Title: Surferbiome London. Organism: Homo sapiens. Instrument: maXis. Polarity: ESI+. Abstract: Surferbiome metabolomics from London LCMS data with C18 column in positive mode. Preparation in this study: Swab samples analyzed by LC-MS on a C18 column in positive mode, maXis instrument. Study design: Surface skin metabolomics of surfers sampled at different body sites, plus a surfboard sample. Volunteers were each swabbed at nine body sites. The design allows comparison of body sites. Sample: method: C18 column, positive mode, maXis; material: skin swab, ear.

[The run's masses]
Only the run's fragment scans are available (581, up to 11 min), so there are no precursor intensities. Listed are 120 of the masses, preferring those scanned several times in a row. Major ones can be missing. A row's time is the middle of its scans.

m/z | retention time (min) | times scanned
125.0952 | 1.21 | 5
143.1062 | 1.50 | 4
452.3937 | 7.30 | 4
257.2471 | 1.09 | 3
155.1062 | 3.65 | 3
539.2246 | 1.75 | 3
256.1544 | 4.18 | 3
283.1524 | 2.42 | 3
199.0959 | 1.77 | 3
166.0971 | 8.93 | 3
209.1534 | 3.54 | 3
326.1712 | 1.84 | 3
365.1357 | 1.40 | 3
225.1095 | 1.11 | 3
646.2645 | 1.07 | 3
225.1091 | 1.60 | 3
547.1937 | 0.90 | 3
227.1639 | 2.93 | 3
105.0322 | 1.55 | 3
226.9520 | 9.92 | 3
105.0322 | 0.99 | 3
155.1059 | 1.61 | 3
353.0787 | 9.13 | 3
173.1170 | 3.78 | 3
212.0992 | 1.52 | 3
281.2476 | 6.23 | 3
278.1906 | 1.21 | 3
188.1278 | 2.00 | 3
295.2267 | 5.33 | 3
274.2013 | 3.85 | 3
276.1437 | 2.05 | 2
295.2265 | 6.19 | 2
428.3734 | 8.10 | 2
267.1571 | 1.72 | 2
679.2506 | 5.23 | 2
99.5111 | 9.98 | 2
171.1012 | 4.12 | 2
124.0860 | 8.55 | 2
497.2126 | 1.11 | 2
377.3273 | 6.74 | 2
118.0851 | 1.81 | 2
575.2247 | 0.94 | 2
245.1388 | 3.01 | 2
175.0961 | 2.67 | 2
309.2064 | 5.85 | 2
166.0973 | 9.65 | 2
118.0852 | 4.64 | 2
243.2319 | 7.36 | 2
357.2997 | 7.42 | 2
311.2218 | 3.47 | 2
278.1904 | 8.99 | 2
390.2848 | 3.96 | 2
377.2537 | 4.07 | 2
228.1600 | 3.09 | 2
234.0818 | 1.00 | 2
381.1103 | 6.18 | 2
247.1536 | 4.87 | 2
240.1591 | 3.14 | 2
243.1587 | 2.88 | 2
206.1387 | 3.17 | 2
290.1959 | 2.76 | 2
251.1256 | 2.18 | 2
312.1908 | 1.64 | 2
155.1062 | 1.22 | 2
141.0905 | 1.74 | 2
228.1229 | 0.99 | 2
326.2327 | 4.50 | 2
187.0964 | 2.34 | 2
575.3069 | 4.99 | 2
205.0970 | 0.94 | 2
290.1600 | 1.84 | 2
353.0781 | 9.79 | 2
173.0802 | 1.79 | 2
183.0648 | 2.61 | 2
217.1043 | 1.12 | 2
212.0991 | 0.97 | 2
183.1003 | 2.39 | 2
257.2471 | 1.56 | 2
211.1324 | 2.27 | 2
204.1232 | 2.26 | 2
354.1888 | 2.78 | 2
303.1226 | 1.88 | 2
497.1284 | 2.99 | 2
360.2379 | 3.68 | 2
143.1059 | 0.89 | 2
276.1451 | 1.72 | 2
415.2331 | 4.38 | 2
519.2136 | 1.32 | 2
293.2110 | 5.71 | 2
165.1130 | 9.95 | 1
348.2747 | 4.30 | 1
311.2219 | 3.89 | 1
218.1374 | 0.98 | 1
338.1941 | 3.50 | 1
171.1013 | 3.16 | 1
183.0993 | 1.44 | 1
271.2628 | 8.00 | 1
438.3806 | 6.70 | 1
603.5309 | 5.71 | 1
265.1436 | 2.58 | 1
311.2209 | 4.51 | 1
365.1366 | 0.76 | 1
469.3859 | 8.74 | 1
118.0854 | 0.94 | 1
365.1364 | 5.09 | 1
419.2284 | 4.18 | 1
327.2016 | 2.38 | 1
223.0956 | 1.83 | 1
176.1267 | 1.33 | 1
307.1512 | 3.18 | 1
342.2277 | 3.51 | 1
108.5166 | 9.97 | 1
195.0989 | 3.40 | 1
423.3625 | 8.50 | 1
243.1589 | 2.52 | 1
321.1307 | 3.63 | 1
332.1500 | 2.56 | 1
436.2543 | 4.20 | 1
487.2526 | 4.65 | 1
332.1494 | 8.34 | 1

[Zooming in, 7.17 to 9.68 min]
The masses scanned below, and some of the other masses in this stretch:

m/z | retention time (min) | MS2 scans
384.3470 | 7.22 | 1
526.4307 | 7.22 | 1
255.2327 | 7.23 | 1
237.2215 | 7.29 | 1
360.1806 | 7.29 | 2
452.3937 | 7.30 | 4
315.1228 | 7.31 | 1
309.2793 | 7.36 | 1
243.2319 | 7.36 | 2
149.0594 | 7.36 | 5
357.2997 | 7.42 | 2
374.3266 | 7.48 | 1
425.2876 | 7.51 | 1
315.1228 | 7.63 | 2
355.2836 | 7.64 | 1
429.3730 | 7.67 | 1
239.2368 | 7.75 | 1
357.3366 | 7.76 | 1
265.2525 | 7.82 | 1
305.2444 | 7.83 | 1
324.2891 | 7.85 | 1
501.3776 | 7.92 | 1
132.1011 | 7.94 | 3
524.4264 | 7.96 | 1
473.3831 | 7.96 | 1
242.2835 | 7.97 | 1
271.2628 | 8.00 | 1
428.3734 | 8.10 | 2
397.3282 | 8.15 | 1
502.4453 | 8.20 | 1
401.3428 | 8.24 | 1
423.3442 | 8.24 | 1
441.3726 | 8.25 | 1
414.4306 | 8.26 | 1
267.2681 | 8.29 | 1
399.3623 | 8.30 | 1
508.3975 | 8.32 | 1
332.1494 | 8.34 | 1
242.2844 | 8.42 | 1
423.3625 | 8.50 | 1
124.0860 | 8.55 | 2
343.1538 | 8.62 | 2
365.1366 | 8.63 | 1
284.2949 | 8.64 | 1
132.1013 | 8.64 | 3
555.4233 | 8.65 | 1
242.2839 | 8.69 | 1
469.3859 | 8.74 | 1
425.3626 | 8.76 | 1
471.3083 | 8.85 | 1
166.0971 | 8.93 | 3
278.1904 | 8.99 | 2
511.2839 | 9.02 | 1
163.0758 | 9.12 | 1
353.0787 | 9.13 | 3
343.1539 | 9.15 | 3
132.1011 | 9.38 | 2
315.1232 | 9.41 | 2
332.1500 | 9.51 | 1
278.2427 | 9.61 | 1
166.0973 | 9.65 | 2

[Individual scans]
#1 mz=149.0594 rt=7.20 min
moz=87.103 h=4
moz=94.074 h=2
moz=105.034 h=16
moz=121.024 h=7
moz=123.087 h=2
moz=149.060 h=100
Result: Tentative composition C9H9O2+. (p = 0.64).
Peak assignments: 149.060 C9H9O2+ (precursor) | 105.034 C7H5O+ (C2H4O lost)
Structure candidates for C9H8O2 [M+H]+, most likely first: 38% Vinyl benzoate, C=COC(=O)c1ccccc1 | 62% not listed

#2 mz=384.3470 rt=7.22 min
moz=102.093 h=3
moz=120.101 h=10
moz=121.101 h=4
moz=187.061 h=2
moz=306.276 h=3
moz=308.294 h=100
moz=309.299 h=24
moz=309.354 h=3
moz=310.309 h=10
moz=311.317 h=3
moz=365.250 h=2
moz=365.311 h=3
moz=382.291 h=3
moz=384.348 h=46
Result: Likely formula C23H45NO3 ([M+H]+, ion C23H46NO3+). (p = 0.94). Likely class: Fatty Acyls.
Peak assignments: 384.348 C23H46NO3+ (precursor) | 310.309 C20H40NO+ (C3H6O2 lost) | 308.294 C20H38NO+ (C3H8O2 lost) | 120.101 C5H14NO2+
Structure candidates for C23H45NO3 [M+H]+, most likely first: 14% CCCCCCCCC=CCCCCCCCC(=O)NCCOCCOC (in silico) | 86% not listed

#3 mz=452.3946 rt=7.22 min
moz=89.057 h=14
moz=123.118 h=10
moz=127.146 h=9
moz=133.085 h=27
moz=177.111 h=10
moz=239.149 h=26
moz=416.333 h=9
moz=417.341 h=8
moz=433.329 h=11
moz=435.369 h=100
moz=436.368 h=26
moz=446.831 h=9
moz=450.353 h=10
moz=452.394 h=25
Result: Tentative composition C24H54NO6+. This scan alone may not settle the call.

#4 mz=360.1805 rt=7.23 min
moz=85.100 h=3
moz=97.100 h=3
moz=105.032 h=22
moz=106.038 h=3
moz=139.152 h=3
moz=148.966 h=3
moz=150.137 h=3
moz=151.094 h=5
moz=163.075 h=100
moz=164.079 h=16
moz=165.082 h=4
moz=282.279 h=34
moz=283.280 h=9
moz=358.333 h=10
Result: Ion formula C20H26NO5+; adduct and structure open. (p = 0.96). Likely class: Benzene and substituted derivatives.
Peak assignments: 163.075 C10H11O2+ (C10H15NO3 lost)

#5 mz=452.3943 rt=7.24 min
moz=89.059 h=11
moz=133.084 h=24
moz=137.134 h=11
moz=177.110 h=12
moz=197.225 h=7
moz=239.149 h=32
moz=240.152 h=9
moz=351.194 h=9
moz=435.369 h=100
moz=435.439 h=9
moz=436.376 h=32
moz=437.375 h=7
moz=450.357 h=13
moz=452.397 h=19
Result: Tentative composition C24H54NO6+. This scan alone may not settle the call.

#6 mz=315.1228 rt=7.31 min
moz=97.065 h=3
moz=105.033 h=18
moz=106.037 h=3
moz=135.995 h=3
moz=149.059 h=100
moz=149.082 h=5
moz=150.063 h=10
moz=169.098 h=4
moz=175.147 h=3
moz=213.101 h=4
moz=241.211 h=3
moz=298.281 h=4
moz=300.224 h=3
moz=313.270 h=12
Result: [M+H]+ of C18H18O5; a weak lead is Diethylene glycol dibenzoate, O=C(OCCOCCOC(=O)c1ccccc1)c1ccccc1 or something close to it. This scan alone may not settle the call. (p = 0.69).
Peak assignments: 149.059 C9H9O2+ (C9H10O3 lost) | 105.033 C7H5O+
Structure candidates for C18H18O5 [M+H]+, most likely first: 35% Diethylene glycol dibenzoate, O=C(OCCOCCOC(=O)c1ccccc1)c1ccccc1 | 65% not listed

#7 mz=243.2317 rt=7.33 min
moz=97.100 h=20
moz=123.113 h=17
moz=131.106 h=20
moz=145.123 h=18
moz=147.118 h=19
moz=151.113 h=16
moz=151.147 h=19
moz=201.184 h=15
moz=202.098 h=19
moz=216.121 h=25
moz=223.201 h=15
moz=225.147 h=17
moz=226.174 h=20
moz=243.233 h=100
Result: Tentative composition C15H31O2+. This scan alone may not settle the call.

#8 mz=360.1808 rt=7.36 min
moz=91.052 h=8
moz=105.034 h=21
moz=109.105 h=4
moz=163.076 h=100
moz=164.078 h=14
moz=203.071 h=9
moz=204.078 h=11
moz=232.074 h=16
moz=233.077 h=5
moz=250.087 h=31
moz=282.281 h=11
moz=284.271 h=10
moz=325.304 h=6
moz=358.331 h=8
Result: Tentative composition C20H26NO5+. This scan alone may not settle the call. (p = 0.83).
Peak assignments: 204.078 C12H12O3+• | 163.076 C10H11O2+ (C10H15NO3 lost) | 105.034 C7H5O+

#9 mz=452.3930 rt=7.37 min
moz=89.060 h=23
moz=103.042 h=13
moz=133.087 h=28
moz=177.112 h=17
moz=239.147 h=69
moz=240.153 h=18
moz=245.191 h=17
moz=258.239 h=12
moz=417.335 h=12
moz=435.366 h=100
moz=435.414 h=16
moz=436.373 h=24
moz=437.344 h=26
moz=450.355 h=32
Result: Tentative composition C24H54NO6+. This scan alone may not settle the call.

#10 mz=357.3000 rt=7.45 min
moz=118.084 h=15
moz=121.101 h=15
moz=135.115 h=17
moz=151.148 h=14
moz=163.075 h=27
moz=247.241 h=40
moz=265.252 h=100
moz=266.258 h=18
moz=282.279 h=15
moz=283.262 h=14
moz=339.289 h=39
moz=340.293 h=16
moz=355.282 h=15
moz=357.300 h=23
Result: Likely formula C21H40O4 ([M+H]+, ion C21H41O4+). (p = 0.95). Likely class: Glycerolipids.
Peak assignments: 357.300 C21H41O4+ (precursor) | 339.289 C21H39O3+ (H2O lost) | 283.262 C18H35O2+ (C3H6O2 lost) | 265.252 C18H33O+ (C3H8O3 lost) | 247.241 C18H31+ | 151.148 C11H19+ | 121.101 C9H13+

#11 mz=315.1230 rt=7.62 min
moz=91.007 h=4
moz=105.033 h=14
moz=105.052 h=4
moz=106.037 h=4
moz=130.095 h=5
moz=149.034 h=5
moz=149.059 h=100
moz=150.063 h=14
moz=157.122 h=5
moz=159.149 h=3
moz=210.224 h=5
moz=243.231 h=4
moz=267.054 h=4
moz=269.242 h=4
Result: [M+H]+ of C18H18O5; best candidate, uncertain: Diethylene glycol dibenzoate, O=C(OCCOCCOC(=O)c1ccccc1)c1ccccc1. This scan alone may not settle the call. (p = 0.56).
Peak assignments: 149.059 C9H9O2+ (C9H10O3 lost) | 105.033 C7H5O+
Structure candidates for C18H18O5 [M+H]+, most likely first: 56% Diethylene glycol dibenzoate, O=C(OCCOCCOC(=O)c1ccccc1)c1ccccc1 | 44% not listed

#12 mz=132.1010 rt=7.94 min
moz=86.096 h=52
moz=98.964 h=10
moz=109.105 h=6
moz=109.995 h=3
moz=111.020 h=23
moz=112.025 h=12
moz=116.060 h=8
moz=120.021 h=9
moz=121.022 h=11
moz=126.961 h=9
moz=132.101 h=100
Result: Neutral losses: CH2O2 to 86.096. By mass alone: 86.096 C5H12N+. Commonly read as 86.096 (leucine or isoleucine immonium), though other structures fit.

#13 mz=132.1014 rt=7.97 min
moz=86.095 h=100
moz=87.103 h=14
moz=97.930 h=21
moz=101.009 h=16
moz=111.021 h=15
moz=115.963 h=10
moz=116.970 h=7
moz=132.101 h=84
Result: [M+H]+ of C6H13NO2; a weak lead is Leucine, CC(C)CC(N)C(=O)O or something close to it. (p = 0.51). Likely class: Carboxylic acids and derivatives. This scan alone may not settle the call.
Peak assignments: 132.101 C6H14NO2+ (precursor) | 86.095 C5H12N+ (CH2O2 lost)

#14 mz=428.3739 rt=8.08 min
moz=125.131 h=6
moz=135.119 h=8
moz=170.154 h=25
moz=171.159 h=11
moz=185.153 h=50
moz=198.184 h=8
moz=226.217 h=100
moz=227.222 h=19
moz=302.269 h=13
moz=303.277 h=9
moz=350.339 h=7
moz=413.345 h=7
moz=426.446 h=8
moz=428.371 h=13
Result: Ion formula C25H50NO4+; adduct and structure open. (p = 0.97).
Peak assignments: 428.371 C25H50NO4+ (precursor) | 350.339 C23H44NO+ (C2H6O3 lost) | 302.269 C17H36NO3+ (C8H14O lost) | 226.217 C14H28NO+ | 198.184 C12H24NO+ | 185.153 C11H21O2+ | 170.154 C10H20NO+

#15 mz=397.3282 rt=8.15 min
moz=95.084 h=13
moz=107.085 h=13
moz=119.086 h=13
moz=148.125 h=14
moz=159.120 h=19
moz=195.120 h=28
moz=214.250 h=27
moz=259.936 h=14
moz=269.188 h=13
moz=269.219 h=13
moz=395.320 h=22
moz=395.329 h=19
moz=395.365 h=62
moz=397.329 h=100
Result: By mass alone: 119.086 C9H11+, 107.085 C8H11+.

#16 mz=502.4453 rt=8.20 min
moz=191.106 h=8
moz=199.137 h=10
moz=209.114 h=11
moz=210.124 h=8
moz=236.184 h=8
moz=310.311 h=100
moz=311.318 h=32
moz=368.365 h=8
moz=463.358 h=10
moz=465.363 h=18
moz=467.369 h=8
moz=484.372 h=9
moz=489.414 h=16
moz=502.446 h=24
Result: Formula candidates: C29H60NO5+ 0.15.

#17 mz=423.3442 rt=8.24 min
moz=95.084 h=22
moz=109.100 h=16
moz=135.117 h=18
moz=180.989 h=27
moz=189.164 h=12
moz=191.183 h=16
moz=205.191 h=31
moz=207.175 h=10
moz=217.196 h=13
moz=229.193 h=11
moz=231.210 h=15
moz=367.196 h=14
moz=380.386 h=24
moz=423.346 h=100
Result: Tentative composition C24H48NaO4+. This ion alone may not settle the call.

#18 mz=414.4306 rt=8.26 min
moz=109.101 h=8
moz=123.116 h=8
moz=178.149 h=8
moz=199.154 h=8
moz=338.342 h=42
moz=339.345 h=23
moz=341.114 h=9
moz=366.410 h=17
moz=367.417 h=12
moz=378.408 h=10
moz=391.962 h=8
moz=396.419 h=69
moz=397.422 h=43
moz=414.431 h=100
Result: Tentative composition C26H56NO2+.

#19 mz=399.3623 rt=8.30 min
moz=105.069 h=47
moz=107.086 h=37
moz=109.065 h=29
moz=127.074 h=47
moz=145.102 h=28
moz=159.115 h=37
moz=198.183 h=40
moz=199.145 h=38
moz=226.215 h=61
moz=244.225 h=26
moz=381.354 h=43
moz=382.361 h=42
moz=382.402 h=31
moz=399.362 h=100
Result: Tentative composition C28H47O+. This ion alone may not settle the call. Much of the strong signal is not assigned to this ion.

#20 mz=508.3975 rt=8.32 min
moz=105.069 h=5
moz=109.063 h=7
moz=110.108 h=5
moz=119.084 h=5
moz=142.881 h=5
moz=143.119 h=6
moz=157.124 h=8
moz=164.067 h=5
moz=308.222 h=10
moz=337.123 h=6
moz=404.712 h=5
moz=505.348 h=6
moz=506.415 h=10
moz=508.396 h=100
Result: Tentative composition C30H54NO5+. This scan alone may not settle the call.

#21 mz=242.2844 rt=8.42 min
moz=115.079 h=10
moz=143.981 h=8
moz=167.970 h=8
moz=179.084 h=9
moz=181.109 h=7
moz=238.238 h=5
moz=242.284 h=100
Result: Ion formula C16H36N+; adduct and structure open.

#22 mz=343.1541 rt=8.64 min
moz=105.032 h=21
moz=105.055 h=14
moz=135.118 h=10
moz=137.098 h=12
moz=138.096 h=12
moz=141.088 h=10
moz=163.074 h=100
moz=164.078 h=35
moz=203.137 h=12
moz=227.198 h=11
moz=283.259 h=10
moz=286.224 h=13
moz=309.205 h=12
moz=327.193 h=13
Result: [M+H]+ of C20H22O5; probably Di(propylene glycol) dibenzoate, CC(COCC(C)OC(=O)c1ccccc1)OC(=O)c1ccccc1 or a near isomer. Much of the strong signal is not assigned to this ion.

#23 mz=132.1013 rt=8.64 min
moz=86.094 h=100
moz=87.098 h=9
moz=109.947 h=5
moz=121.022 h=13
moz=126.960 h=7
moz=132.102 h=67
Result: Ion formula C6H14NO2+; adduct and structure open.

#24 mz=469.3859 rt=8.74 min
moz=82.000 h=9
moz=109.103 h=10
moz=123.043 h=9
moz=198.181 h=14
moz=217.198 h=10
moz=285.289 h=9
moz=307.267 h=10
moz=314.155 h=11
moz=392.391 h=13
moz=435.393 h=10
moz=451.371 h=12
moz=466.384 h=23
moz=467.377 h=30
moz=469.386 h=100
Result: Tentative composition C26H54NaO5+. This ion alone may not settle the call.

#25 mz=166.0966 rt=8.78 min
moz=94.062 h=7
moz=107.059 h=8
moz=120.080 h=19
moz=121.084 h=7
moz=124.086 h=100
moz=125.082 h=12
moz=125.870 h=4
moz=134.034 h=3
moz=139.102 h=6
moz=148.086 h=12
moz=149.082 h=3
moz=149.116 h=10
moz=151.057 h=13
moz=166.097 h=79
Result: Likely formula C8H11N3O ([M+H]+, ion C8H12N3O+). This scan alone may not settle the call. (p = 0.78).
Peak assignments: 166.097 C8H12N3O+ (precursor) | 148.086 C8H10N3+ (H2O lost) | 124.086 C6H10N3+ (C2H2O lost)

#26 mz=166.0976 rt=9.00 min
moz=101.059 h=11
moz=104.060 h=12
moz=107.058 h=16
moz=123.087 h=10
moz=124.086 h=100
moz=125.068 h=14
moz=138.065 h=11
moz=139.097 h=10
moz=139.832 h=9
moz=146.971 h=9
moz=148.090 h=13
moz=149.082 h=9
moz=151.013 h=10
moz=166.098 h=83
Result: Tentative composition C8H12N3O+. (p = 0.65).
Peak assignments: 166.098 C8H12N3O+ (precursor) | 138.065 C6H8N3O+ (C2H4 lost) | 124.086 C6H10N3+ (C2H2O lost)
Structure candidates for C8H11N3O [M+H]+, most likely first: 7% CC(=O)Nc1cc(C)cc(N)n1 (in silico) | 3% CC(=O)Nc1nc(N)ccc1C (in silico) | 3% CC(=O)Nc1ccc(C)c(N)n1 (in silico) | 87% not listed

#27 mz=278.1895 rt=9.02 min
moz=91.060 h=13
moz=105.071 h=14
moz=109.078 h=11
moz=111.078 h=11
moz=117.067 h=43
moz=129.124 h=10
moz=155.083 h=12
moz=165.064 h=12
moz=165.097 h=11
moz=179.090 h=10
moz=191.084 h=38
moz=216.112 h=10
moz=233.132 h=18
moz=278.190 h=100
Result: Ion formula C20H24N+; adduct and structure open. This scan alone may not settle the call.

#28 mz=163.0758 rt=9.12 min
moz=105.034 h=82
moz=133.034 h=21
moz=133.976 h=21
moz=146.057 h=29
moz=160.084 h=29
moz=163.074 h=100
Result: Ion formula C10H11O2+; adduct and structure open. Possibly formed in the source.

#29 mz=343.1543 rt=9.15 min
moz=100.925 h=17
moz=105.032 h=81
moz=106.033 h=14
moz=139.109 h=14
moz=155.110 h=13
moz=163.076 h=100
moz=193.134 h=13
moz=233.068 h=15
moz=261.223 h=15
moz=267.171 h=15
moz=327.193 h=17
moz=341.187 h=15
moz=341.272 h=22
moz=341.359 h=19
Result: [M+H]+ of C20H22O5; probably Di(propylene glycol) dibenzoate, CC(COCC(C)OC(=O)c1ccccc1)OC(=O)c1ccccc1 or a near isomer. Much of the strong signal is not assigned to this ion.

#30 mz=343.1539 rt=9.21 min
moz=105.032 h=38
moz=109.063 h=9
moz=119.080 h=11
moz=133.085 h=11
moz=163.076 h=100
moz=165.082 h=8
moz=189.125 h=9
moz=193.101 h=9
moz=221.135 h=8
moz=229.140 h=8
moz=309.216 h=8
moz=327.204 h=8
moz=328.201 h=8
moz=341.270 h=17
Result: Ion formula C20H23O5+; adduct and structure open.

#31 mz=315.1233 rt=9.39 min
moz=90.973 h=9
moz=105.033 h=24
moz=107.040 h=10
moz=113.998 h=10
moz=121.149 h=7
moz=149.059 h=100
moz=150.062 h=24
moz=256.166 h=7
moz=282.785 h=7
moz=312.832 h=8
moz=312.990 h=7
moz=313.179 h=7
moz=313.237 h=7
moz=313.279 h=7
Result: [M+H]+ of C18H18O5; probably Diethylene glycol dibenzoate, O=C(OCCOCCOC(=O)c1ccccc1)c1ccccc1 or a near isomer. (p = 0.75).
Peak assignments: 149.059 C9H9O2+ (C9H10O3 lost) | 105.033 C7H5O+
Structure candidates for C18H18O5 [M+H]+, most likely first: 43% Diethylene glycol dibenzoate, O=C(OCCOCCOC(=O)c1ccccc1)c1ccccc1 | 57% not listed

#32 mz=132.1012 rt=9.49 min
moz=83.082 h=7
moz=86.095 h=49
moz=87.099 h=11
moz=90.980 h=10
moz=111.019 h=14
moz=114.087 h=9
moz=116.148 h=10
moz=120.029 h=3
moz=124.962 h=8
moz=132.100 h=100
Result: Ion formula C6H14NO2+; adduct and structure open. This scan alone may not settle the call.

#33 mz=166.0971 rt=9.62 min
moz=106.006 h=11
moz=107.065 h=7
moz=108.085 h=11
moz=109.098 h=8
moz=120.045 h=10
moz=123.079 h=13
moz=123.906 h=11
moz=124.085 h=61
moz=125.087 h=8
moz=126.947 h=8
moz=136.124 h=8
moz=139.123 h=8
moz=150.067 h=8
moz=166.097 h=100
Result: Tentative composition C8H12N3O+. This scan alone may not settle the call.

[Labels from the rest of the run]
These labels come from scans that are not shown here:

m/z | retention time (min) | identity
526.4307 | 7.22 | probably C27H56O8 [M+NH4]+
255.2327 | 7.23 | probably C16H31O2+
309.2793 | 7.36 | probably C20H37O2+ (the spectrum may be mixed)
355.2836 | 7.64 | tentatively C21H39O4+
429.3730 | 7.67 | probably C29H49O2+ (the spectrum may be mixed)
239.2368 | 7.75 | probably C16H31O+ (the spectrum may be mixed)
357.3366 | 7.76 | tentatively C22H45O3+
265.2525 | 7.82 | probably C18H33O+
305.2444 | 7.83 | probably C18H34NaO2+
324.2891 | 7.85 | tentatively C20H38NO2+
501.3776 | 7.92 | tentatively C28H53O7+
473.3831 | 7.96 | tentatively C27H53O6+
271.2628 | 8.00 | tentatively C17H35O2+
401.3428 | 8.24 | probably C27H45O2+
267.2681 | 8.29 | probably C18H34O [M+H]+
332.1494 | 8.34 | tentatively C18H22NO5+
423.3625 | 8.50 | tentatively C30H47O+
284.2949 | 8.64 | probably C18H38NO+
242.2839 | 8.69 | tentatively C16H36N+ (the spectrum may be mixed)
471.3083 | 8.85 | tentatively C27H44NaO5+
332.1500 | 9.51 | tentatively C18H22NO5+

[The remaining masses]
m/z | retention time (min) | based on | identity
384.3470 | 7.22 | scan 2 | probably C23H45NO3 [M+H]+
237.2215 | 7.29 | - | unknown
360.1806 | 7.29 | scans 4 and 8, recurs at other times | C20H26NO5+ (perhaps background, or a peak's tail)
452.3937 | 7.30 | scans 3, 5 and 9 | tentatively C24H54NO6+
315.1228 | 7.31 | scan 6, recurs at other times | tentatively Diethylene glycol dibenzoate or an isomer, C18H18O5 [M+H]+, usually a lab contaminant (perhaps background, or a peak's tail)
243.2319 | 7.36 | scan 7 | tentatively C15H31O2+
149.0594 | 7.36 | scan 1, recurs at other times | tentatively C9H9O2+ (perhaps background, or a peak's tail)
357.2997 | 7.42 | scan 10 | probably C21H40O4 [M+H]+
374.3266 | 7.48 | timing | probably [M+NH4]+ of the molecule that gives 357.2997 (C21H40O4)
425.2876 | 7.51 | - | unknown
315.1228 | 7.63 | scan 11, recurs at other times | tentatively Diethylene glycol dibenzoate, C18H18O5 [M+H]+, usually a lab contaminant (perhaps background, or a peak's tail)
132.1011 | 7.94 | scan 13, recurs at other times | tentatively Leucine or an isomer, C6H13NO2 [M+H]+ (perhaps background, or a peak's tail)
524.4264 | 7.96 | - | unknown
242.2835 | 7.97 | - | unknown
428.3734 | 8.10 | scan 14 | C25H50NO4+
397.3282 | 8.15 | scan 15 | unknown
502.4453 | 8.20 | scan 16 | unknown
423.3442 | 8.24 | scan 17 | tentatively C24H48NaO4+
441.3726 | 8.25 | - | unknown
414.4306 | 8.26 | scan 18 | tentatively C26H56NO2+
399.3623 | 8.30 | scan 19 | tentatively C28H47O+ (the spectrum may be mixed)
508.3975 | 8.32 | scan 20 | tentatively C30H54NO5+
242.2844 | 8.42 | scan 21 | probably C16H36N+
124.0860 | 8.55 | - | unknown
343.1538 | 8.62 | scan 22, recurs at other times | likely Di(propylene glycol) dibenzoate or an isomer, C20H22O5 [M+H]+ (the spectrum may be mixed), usually a lab contaminant (perhaps background, or a peak's tail)
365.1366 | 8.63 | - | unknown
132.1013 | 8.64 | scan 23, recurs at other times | probably C6H14NO2+ (perhaps background, or a peak's tail)
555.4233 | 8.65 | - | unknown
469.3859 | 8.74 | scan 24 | tentatively C26H54NaO5+
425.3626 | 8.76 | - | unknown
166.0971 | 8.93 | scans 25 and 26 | probably C8H11N3O [M+H]+
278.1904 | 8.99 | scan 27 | probably C20H24N+
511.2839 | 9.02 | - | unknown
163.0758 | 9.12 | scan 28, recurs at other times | probably C10H11O2+ (perhaps background, or a peak's tail)
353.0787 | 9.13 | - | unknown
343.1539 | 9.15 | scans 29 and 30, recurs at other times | likely Di(propylene glycol) dibenzoate or an isomer, C20H22O5 [M+H]+ (the spectrum may be mixed), usually a lab contaminant (perhaps background, or a peak's tail)
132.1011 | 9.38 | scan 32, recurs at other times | probably C6H14NO2+ (perhaps background, or a peak's tail)
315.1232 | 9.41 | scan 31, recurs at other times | likely Diethylene glycol dibenzoate or an isomer, C18H18O5 [M+H]+, usually a lab contaminant (perhaps background, or a peak's tail)
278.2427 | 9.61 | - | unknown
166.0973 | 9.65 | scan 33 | tentatively C8H12N3O+

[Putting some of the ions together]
- At 7.42 min, 2 masses probably come from one molecule, C21H40O4: 357.2997 [M+H]+ and 374.3266 [M+NH4]+.